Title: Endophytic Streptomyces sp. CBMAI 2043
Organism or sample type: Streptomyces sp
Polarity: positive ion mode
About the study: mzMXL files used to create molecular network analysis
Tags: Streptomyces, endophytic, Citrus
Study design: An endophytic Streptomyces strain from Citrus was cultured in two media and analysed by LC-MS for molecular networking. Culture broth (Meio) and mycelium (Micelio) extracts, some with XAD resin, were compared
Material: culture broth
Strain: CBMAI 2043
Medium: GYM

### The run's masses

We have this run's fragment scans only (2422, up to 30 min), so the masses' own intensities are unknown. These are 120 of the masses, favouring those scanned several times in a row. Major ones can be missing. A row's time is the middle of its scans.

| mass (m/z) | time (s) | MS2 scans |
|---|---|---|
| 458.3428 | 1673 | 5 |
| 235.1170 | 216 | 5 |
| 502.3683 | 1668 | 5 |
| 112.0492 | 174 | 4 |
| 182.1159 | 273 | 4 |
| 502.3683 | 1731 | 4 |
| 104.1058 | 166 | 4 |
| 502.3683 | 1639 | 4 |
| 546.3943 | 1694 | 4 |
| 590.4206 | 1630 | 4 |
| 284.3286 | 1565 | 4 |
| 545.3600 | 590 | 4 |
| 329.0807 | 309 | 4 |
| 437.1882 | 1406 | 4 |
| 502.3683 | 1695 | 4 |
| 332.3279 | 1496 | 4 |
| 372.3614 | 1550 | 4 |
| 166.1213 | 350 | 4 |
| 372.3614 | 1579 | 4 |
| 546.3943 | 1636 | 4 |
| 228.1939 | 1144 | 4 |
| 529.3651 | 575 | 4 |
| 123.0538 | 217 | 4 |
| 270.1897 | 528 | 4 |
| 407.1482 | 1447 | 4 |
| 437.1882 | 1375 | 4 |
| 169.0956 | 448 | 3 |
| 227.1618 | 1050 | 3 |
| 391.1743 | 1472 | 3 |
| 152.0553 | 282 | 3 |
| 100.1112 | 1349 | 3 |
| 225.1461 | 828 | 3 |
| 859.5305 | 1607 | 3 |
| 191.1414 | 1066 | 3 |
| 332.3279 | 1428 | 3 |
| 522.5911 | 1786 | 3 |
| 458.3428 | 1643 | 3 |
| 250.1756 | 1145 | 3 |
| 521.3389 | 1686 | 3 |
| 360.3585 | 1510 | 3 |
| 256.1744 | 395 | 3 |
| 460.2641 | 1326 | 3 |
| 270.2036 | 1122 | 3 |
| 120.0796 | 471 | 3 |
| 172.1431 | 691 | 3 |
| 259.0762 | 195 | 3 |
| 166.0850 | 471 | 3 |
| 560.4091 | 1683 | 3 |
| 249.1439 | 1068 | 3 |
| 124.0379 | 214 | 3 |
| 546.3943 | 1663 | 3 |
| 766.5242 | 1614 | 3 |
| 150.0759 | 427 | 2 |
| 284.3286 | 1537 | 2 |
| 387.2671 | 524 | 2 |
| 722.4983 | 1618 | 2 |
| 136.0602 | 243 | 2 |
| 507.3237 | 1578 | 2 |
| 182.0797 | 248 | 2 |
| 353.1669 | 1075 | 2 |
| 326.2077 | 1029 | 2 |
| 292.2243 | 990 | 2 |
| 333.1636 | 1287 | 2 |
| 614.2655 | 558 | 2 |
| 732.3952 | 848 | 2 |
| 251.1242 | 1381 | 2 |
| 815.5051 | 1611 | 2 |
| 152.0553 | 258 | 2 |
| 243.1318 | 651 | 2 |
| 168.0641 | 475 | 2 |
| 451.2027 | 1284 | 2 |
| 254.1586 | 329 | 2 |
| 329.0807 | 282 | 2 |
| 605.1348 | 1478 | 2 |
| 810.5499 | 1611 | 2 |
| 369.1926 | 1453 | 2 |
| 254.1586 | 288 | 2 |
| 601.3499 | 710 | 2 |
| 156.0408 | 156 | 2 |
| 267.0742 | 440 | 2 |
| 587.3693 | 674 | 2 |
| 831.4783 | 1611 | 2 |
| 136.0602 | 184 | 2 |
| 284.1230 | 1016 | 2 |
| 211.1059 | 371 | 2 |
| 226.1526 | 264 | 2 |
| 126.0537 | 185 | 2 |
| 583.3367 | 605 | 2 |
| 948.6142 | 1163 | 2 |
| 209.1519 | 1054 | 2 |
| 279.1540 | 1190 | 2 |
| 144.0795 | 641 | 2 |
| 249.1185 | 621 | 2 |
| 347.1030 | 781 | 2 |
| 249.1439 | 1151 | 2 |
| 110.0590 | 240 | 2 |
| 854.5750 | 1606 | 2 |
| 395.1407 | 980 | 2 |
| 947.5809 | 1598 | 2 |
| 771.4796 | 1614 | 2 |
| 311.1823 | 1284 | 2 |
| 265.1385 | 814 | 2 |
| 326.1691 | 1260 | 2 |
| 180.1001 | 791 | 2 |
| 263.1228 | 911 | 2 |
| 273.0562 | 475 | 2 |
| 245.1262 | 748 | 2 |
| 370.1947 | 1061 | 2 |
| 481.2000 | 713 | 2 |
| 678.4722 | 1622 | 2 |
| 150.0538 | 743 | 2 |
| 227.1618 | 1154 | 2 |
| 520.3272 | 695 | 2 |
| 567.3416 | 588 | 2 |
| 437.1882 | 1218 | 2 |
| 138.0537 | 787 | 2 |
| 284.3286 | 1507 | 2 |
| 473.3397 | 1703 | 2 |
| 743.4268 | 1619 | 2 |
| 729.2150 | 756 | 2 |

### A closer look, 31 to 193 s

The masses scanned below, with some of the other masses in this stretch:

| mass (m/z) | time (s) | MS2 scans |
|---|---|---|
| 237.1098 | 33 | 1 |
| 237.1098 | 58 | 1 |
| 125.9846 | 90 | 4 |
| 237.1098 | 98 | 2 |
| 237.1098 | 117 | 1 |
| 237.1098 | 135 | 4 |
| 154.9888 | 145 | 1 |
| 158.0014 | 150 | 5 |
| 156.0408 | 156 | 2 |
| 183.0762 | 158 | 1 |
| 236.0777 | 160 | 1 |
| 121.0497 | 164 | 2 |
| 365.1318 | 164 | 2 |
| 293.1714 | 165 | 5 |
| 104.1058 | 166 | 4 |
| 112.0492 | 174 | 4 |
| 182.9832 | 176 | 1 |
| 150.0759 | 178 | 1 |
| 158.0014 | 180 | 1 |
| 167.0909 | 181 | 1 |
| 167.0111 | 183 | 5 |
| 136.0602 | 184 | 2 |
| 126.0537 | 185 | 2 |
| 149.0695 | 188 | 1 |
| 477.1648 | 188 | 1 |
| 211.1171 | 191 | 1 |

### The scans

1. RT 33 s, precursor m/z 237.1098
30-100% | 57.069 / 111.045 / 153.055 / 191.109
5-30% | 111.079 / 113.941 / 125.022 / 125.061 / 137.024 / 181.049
Ion formula C13H17O4+; adduct and structure open. Confidence 0.98.
Peaks:
181.049 C9H9O4+ loss of C4H8
153.055 C8H9O3+ loss of C5H8O
137.024 C7H5O3+ loss of C6H12O
111.045 C6H7O2+ loss of C7H10O2
57.069 C4H9+ loss of C9H8O4

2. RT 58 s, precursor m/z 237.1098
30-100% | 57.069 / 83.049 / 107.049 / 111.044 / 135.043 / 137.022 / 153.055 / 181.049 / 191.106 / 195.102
Ion formula C13H17O4+; adduct and structure open. Confidence 0.96.
Peaks:
195.102 C11H15O3+ loss of C2H2O
191.106 C12H15O2+ loss of CH2O2
181.049 C9H9O4+ loss of C4H8
153.055 C8H9O3+ loss of C5H8O
111.044 C6H7O2+ loss of C7H10O2
107.049 C7H7O+ loss of C6H10O3
83.049 C5H7O+ loss of C8H10O3
57.069 C4H9+ loss of C9H8O4
Structure candidates for C13H16O4 [M+H]+, most likely first:
COc1cc2c(cc1OC)C(=O)CC(C)(C)O2 (0.07)
DIHYDRO-beta-TUBAIC ACID, COc1c(C(=O)O)ccc2c1CCC(C)(C)O2 (0.07)
CC(=O)c1cc(O)c(O)c(C(=O)CC(C)C)c1 (in silico) (0.04)
not listed (0.82)

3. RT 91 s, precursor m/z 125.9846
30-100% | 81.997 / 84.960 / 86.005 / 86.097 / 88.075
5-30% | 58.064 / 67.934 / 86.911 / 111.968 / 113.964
Mass differences fit CO2 to 81.997.

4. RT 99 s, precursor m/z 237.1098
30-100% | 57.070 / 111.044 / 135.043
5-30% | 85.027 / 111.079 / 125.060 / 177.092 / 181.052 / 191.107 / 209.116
Ion formula C13H17O4+; adduct and structure open. Confidence 0.99.
Peaks:
191.107 C12H15O2+ loss of CH2O2
177.092 C11H13O2+ loss of C2H4O2
135.043 C8H7O2+ loss of C5H10O2
125.060 C7H9O2+ loss of C6H8O2
111.044 C6H7O2+ loss of C7H10O2
57.070 C4H9+ loss of C9H8O4

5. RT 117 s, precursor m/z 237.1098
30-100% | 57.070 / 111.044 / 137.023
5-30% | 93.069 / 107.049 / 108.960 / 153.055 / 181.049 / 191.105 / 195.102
Ion formula C13H17O4+; adduct and structure open. Confidence 0.98.
Peaks:
195.102 C11H15O3+ loss of C2H2O
181.049 C9H9O4+ loss of C4H8
153.055 C8H9O3+ loss of C5H8O
137.023 C7H5O3+ loss of C6H12O
111.044 C6H7O2+ loss of C7H10O2
107.049 C7H7O+ loss of C6H10O3
57.070 C4H9+ loss of C9H8O4

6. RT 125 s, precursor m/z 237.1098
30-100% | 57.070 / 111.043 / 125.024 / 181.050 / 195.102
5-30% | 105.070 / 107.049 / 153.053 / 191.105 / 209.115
Ion formula C13H17O4+; adduct and structure open. Confidence 0.99.
Peaks:
195.102 C11H15O3+ loss of C2H2O
181.050 C9H9O4+ loss of C4H8
125.024 C6H5O3+ loss of C7H12O
111.043 C6H7O2+ loss of C7H10O2
107.049 C7H7O+ loss of C6H10O3
105.070 C8H9+ loss of C5H8O4
57.070 C4H9+ loss of C9H8O4

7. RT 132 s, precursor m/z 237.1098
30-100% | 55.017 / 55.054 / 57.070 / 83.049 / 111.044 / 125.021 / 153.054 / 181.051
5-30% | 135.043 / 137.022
Ion formula C13H17O4+; adduct and structure open. Confidence 0.99.
Peaks:
153.054 C8H9O3+ loss of C5H8O
111.044 C6H7O2+ loss of C7H10O2
83.049 C5H7O+ loss of C8H10O3
57.070 C4H9+ loss of C9H8O4
55.054 C4H7+ loss of C9H10O4
55.017 C3H3O+ loss of C10H14O3

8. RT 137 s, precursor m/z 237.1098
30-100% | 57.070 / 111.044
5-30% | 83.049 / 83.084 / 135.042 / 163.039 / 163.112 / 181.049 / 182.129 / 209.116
Ion formula C13H17O4+; adduct and structure open. Confidence 0.98.
Peaks:
181.049 C9H9O4+ loss of C4H8
163.112 C11H15O+ loss of C2H2O3
163.039 C9H7O3+ loss of C4H10O
111.044 C6H7O2+ loss of C7H10O2
83.049 C5H7O+ loss of C8H10O3
57.070 C4H9+ loss of C9H8O4

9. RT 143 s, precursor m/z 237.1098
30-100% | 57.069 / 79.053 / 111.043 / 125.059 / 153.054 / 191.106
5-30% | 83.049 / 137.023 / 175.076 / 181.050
Ion formula C13H17O4+; adduct and structure open. Confidence 0.98.
Peaks:
191.106 C12H15O2+ loss of CH2O2
181.050 C9H9O4+ loss of C4H8
153.054 C8H9O3+ loss of C5H8O
137.023 C7H5O3+ loss of C6H12O
125.059 C7H9O2+ loss of C6H8O2
111.043 C6H7O2+ loss of C7H10O2
83.049 C5H7O+ loss of C8H10O3
79.053 C6H7+ loss of C7H10O4
57.069 C4H9+ loss of C9H8O4
Structure candidates for C13H16O4 [M+H]+, most likely first:
COc1cc2c(cc1OC)C(=O)CC(C)(C)O2 (0.12)
CC1(C)CC(=O)C2=C(C1)OC1(C)OC(=O)CC21 (0.05)
Cc1oc2c(c1CC(=O)O)C(=O)CC(C)(C)C2 (0.05)
not listed (0.78)

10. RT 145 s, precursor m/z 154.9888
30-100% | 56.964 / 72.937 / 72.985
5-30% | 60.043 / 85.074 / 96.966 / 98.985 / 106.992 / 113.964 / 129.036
Reads as inorganic or metal-containing ion. Confidence 0.80.

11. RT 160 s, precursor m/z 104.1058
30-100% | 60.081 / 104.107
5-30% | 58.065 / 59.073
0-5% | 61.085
Best structure, with high confidence: Choline, C[N+](C)(C)CCO (C5H14NO, [M]+). Confidence 0.93. Class: Organonitrogen compounds.
Peaks:
104.107 C5H14NO+ precursor
60.081 C3H10N+ protonated trimethylamine
58.065 C3H8N+ dimethyliminium
Structure candidates for C5H14NO [M]+, most likely first:
Choline, C[N+](C)(C)CCO (0.93)
not listed (0.07)

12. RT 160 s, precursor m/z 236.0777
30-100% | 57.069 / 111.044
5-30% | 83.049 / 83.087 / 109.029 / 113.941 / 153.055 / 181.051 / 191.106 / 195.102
By mass alone: 57.069 C4H9+.

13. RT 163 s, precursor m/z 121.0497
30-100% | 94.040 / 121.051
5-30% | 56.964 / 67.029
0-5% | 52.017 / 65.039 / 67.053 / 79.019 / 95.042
Likely Purine, c1ncc2nc[nH]c2n1 (C5H4N4, [M+H]+). Confidence 0.70.
Peaks:
121.051 C5H5N4+ precursor
94.040 C4H4N3+ loss of HCN
67.029 C3H3N2+ loss of C2H2N2
Structure candidates for C5H4N4 [M+H]+, most likely first:
Purine, c1ncc2nc[nH]c2n1 (0.70)
2,4,7,8-tetrazabicyclo[4.2.1]nona-1(8),2,4,6(9)-tetraene, C1=NC=Nc2cc1[nH]n2 (0.03)
not listed (0.27)

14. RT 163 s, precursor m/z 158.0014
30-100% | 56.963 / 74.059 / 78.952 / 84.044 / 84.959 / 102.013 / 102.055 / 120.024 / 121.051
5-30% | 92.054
No annotation.

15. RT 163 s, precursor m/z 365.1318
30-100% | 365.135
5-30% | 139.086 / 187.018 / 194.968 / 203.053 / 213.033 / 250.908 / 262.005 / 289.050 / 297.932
By mass alone: 139.086 C7H11N2O+.

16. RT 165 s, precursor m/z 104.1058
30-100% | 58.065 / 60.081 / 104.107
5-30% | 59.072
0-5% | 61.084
Best structure, with high confidence: Choline, C[N+](C)(C)CCO (C5H14NO, [M]+). Confidence 0.93. Class: Organonitrogen compounds.
Peaks:
104.107 C5H14NO+ precursor
60.081 C3H10N+ protonated trimethylamine
58.065 C3H8N+ dimethyliminium
Structure candidates for C5H14NO [M]+, most likely first:
Choline, C[N+](C)(C)CCO (0.93)
not listed (0.07)

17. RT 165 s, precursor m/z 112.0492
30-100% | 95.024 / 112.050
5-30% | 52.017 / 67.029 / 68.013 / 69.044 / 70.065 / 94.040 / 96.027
[M+H]+, C4H5N3O, Nc1ccnc(=O)[nH]1, Cytosine [level 2]. Compound class: Diazines.
Peaks:
112.050 C4H6N3O+ precursor
95.024 C4H3N2O+ loss of NH3
94.040 C4H4N3+ loss of H2O
69.044 C3H5N2+ loss of HNCO
68.013 C3H2NO+ loss of CH4N2
67.029 C3H3N2+ loss of CH3NO
52.017 C3H2N+ loss of CH4N2O

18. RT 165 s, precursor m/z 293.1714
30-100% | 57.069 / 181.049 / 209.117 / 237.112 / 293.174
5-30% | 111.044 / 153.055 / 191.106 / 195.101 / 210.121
Best ion formula, uncertain: C17H25O4+. This scan alone may not settle the call. Confidence 0.71.
Peaks:
293.174 C17H25O4+ precursor
237.112 C13H17O4+ loss of C4H8
209.117 C12H17O3+ loss of C5H8O
195.101 C11H15O3+ loss of C6H10O
191.106 C12H15O2+ loss of C5H10O2
181.049 C9H9O4+ loss of C8H16
153.055 C8H9O3+ loss of C9H16O
111.044 C6H7O2+ loss of C11H18O2
57.069 C4H9+

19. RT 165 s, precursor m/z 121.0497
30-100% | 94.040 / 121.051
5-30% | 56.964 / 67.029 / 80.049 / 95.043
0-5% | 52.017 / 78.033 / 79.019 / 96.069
[M+H]+ of C5H4N4; best candidate, uncertain: Purine, c1ncc2nc[nH]c2n1. Confidence 0.69.
Peaks:
121.051 C5H5N4+ precursor
94.040 C4H4N3+ loss of HCN
67.029 C3H3N2+ loss of C2H2N2
52.017 C3H2N+ loss of C2H3N3
Structure candidates for C5H4N4 [M+H]+, most likely first:
Purine, c1ncc2nc[nH]c2n1 (0.69)
2,4,7,8-tetrazabicyclo[4.2.1]nona-1(8),2,4,6(9)-tetraene, C1=NC=Nc2cc1[nH]n2 (0.03)
not listed (0.28)

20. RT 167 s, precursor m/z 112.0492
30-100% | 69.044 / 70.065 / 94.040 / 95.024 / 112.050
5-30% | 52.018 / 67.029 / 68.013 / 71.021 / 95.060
Cytosine, C4H5N3O, [M+H]+, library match (level 2). SMILES Nc1ccnc(=O)[nH]1. (Organoheterocyclic compounds > Diazines).
Peaks:
112.050 C4H6N3O+ precursor
95.024 C4H3N2O+ loss of NH3
94.040 C4H4N3+ loss of H2O
69.044 C3H5N2+ loss of HNCO
68.013 C3H2NO+ loss of CH4N2
67.029 C3H3N2+ loss of CH3NO
52.018 C3H2N+ loss of CH4N2O

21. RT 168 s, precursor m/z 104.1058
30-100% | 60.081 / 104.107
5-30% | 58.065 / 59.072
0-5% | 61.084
Best structure, with high confidence: Choline, C[N+](C)(C)CCO (C5H14NO, [M]+). Confidence 0.93. Class: Organonitrogen compounds.
Peaks:
104.107 C5H14NO+ precursor
60.081 C3H10N+ protonated trimethylamine
58.065 C3H8N+ dimethyliminium
Structure candidates for C5H14NO [M]+, most likely first:
Choline, C[N+](C)(C)CCO (0.93)
not listed (0.07)

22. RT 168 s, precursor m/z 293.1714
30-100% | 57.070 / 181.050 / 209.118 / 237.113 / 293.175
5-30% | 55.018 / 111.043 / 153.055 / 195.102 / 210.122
Best ion formula, uncertain: C17H25O4+. This scan alone may not settle the call. Confidence 0.77.
Peaks:
293.175 C17H25O4+ precursor
237.113 C13H17O4+ loss of C4H8
209.118 C12H17O3+ loss of C5H8O
195.102 C11H15O3+ loss of C6H10O
181.050 C9H9O4+ loss of C8H16
153.055 C8H9O3+ loss of C9H16O
111.043 C6H7O2+ loss of C11H18O2
57.070 C4H9+
55.018 C3H3O+

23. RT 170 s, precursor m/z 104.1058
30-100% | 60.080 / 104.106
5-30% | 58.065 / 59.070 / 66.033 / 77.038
Likely Choline, C[N+](C)(C)CCO (C5H14NO, [M]+). Confidence 0.90. Class: Organonitrogen compounds.
Peaks:
104.106 C5H14NO+ precursor
60.080 C3H10N+ protonated trimethylamine
58.065 C3H8N+ dimethyliminium
Structure candidates for C5H14NO [M]+, most likely first:
Choline, C[N+](C)(C)CCO (0.90)
not listed (0.10)

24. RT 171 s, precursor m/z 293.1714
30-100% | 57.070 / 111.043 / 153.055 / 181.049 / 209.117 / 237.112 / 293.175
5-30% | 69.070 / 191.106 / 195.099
Best ion formula, uncertain: C17H25O4+. This scan alone may not settle the call. Confidence 0.81.
Peaks:
293.175 C17H25O4+ precursor
237.112 C13H17O4+ loss of C4H8
209.117 C12H17O3+ loss of C5H8O
191.106 C12H15O2+ loss of C5H10O2
181.049 C9H9O4+ loss of C8H16
153.055 C8H9O3+ loss of C9H16O
69.070 C5H9+
57.070 C4H9+

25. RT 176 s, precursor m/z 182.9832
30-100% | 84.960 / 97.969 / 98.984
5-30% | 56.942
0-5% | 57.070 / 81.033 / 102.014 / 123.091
Reads as inorganic or metal-containing ion. Confidence 0.80.

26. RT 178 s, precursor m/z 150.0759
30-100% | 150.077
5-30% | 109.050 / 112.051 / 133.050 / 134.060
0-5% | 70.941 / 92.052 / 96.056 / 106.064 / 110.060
Best ion formula, uncertain: C6H8N5+.

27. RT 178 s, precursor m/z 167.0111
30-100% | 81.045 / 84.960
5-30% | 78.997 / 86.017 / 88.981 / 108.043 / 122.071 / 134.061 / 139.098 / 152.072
Reads as inorganic or metal-containing ion. This scan alone may not settle the call. Confidence 0.78.

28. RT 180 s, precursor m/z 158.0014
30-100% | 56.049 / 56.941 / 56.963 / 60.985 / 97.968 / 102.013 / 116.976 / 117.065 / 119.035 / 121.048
No confident match or formula.

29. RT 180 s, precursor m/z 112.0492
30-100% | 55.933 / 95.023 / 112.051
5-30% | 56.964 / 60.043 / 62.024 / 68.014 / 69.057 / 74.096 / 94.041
Best ion formula, uncertain: C4H6N3O+.

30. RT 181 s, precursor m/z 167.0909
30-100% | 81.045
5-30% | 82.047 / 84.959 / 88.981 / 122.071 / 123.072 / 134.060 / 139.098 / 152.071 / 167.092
Best ion formula, uncertain: C7H11N4O+. The call may need more than this one scan. Confidence 0.79.
Peaks:
167.092 C7H11N4O+ precursor
139.098 C6H11N4+ loss of CO
122.071 C6H8N3+ loss of CH3NO
81.045 C4H5N2+ loss of C3H6N2O
Structure candidates for C7H10N4O [M+H]+, most likely first:
4-amino-5-formamidomethyl-2-methylpyrimidine, Cc1ncc(CNC=O)c(N)n1 (0.46)
not listed (0.54)

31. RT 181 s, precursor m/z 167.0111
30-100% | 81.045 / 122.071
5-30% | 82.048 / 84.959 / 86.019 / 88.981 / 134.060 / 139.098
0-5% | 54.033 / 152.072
Reads as inorganic or metal-containing ion. This scan alone may not settle the call. Confidence 0.78.

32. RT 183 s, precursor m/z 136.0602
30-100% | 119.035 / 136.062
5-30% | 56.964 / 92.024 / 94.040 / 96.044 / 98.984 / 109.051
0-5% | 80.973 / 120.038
Ion formula C5H6N5+; adduct and structure open. Confidence 0.99.
Peaks:
136.062 C5H6N5+ precursor
119.035 C5H3N4+ loss of NH3
109.051 C4H5N4+ loss of HCN
94.040 C4H4N3+ loss of CH2N2
92.024 C4H2N3+ loss of CH4N2

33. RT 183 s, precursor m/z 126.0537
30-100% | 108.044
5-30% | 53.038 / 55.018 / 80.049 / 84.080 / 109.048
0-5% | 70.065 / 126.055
Likely formula C6H7NO2 ([M+H]+, ion C6H8NO2+). Confidence 0.93.
Peaks:
126.055 C6H8NO2+ precursor
108.044 C6H6NO+ loss of H2O
80.049 C5H6N+ loss of CH2O2
55.018 C3H3O+ loss of C3H5NO
53.038 C4H5+ loss of C2H3NO2
Structure candidates for C6H7NO2 [M+H]+, most likely first:
4-Aminocatechol, Nc1ccc(O)c(O)c1 (0.18)
4-aminobenzene-1,3-diol, Nc1ccc(O)cc1O (0.09)
3-iminocyclohexane-1,2-dione, N=C1CCCC(=O)C1=O (0.05)
2-aminobenzene-1,3-diol, Nc1c(O)cccc1O (0.05)
aminohydroquinone, Nc1cc(O)ccc1O (0.04)
not listed (0.59)

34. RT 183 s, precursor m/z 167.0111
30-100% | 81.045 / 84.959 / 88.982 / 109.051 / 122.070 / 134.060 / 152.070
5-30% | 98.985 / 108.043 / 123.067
Reads as inorganic or metal-containing ion. This scan alone may not settle the call. Confidence 0.78.

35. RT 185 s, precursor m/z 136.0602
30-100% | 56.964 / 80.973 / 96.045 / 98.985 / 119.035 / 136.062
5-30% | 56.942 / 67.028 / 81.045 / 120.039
Ion formula C5H6N5+; adduct and structure open. Much of the strong signal is not assigned to this ion.

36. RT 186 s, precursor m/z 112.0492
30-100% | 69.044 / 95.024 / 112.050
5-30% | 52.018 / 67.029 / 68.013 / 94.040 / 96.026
Putatively Cytosine (C4H5N3O, [M+H]+): O=c1nccc(N)[nH]1.
Peaks:
112.050 C4H6N3O+ precursor
95.024 C4H3N2O+ loss of NH3
94.040 C4H4N3+ loss of H2O
69.044 C3H5N2+ loss of HNCO
68.013 C3H2NO+ loss of CH4N2
67.029 C3H3N2+ loss of CH3NO
52.018 C3H2N+ loss of CH4N2O

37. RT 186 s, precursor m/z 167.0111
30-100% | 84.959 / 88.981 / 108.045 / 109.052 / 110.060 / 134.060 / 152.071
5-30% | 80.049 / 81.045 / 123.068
Reads as inorganic or metal-containing ion. This scan alone may not settle the call. Confidence 0.78.

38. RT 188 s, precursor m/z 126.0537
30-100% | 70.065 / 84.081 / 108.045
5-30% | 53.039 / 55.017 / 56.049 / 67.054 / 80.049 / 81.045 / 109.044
Likely formula C6H7NO2 ([M+H]+, ion C6H8NO2+). Confidence 0.92.
Peaks:
108.045 C6H6NO+ loss of H2O
80.049 C5H6N+ loss of CH2O2
70.065 C4H8N+ loss of C2O2
67.054 C5H7+ loss of CHNO2
56.049 C3H6N+ loss of C3H2O2
55.017 C3H3O+ loss of C3H5NO
53.039 C4H5+ loss of C2H3NO2

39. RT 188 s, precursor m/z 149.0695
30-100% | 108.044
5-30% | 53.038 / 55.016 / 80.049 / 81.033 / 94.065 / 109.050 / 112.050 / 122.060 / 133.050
Best ion formula, uncertain: C8H9N2O+. Confidence 0.87.
Peaks:
122.060 C7H8NO+ loss of HCN
108.044 C6H6NO+ loss of C2H3N
94.065 C6H8N+ loss of C2HNO
81.033 C5H5O+ loss of C3H4N2
80.049 C5H6N+ loss of C3H3NO
53.038 C4H5+ loss of C4H4N2O

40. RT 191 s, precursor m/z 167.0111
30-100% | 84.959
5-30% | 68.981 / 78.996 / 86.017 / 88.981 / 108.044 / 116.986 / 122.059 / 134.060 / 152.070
Reads as inorganic or metal-containing ion. This scan alone may not settle the call. Confidence 0.78.

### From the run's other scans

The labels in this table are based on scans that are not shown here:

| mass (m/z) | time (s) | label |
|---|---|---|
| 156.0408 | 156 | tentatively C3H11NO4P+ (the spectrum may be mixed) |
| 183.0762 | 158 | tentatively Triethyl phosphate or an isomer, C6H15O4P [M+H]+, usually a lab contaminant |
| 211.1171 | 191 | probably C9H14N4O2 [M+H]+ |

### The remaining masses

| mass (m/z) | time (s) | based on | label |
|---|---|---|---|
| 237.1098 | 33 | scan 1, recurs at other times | C13H17O4+ (perhaps background, or a peak's tail) |
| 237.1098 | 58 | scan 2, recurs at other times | C13H17O4+ (perhaps background, or a peak's tail) |
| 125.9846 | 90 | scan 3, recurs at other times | unassigned (perhaps background, or a peak's tail) |
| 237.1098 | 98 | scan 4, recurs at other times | C13H17O4+ (perhaps background, or a peak's tail) |
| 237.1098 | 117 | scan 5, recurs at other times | C13H17O4+ (perhaps background, or a peak's tail) |
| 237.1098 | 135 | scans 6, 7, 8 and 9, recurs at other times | C13H17O4+ (perhaps background, or a peak's tail) |
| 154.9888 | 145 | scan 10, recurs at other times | probably an inorganic or metal-containing ion (perhaps background, or a peak's tail) |
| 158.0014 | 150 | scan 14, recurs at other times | unassigned (perhaps background, or a peak's tail) |
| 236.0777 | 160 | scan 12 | unassigned |
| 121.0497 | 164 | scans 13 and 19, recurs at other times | likely Purine, C5H4N4 [M+H]+ (perhaps background, or a peak's tail) |
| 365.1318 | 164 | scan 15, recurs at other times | unassigned (perhaps background, or a peak's tail) |
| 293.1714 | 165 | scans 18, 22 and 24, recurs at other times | tentatively C17H25O4+ (perhaps background, or a peak's tail) |
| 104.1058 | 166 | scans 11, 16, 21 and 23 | Choline, C5H14NO [M]+ |
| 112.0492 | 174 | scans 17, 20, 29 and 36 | putatively Cytosine, C4H5N3O [M+H]+ |
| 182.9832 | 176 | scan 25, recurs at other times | probably an inorganic or metal-containing ion (perhaps background, or a peak's tail) |
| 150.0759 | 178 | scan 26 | tentatively C6H8N5+ |
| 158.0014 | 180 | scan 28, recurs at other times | unassigned (perhaps background, or a peak's tail) |
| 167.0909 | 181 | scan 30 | tentatively C7H11N4O+ |
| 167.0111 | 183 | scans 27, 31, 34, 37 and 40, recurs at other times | probably an inorganic or metal-containing ion (perhaps background, or a peak's tail) |
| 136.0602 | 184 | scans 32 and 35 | C5H6N5+ |
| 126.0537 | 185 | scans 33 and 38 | probably C6H7NO2 [M+H]+ |
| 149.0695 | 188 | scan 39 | tentatively C8H9N2O+ |
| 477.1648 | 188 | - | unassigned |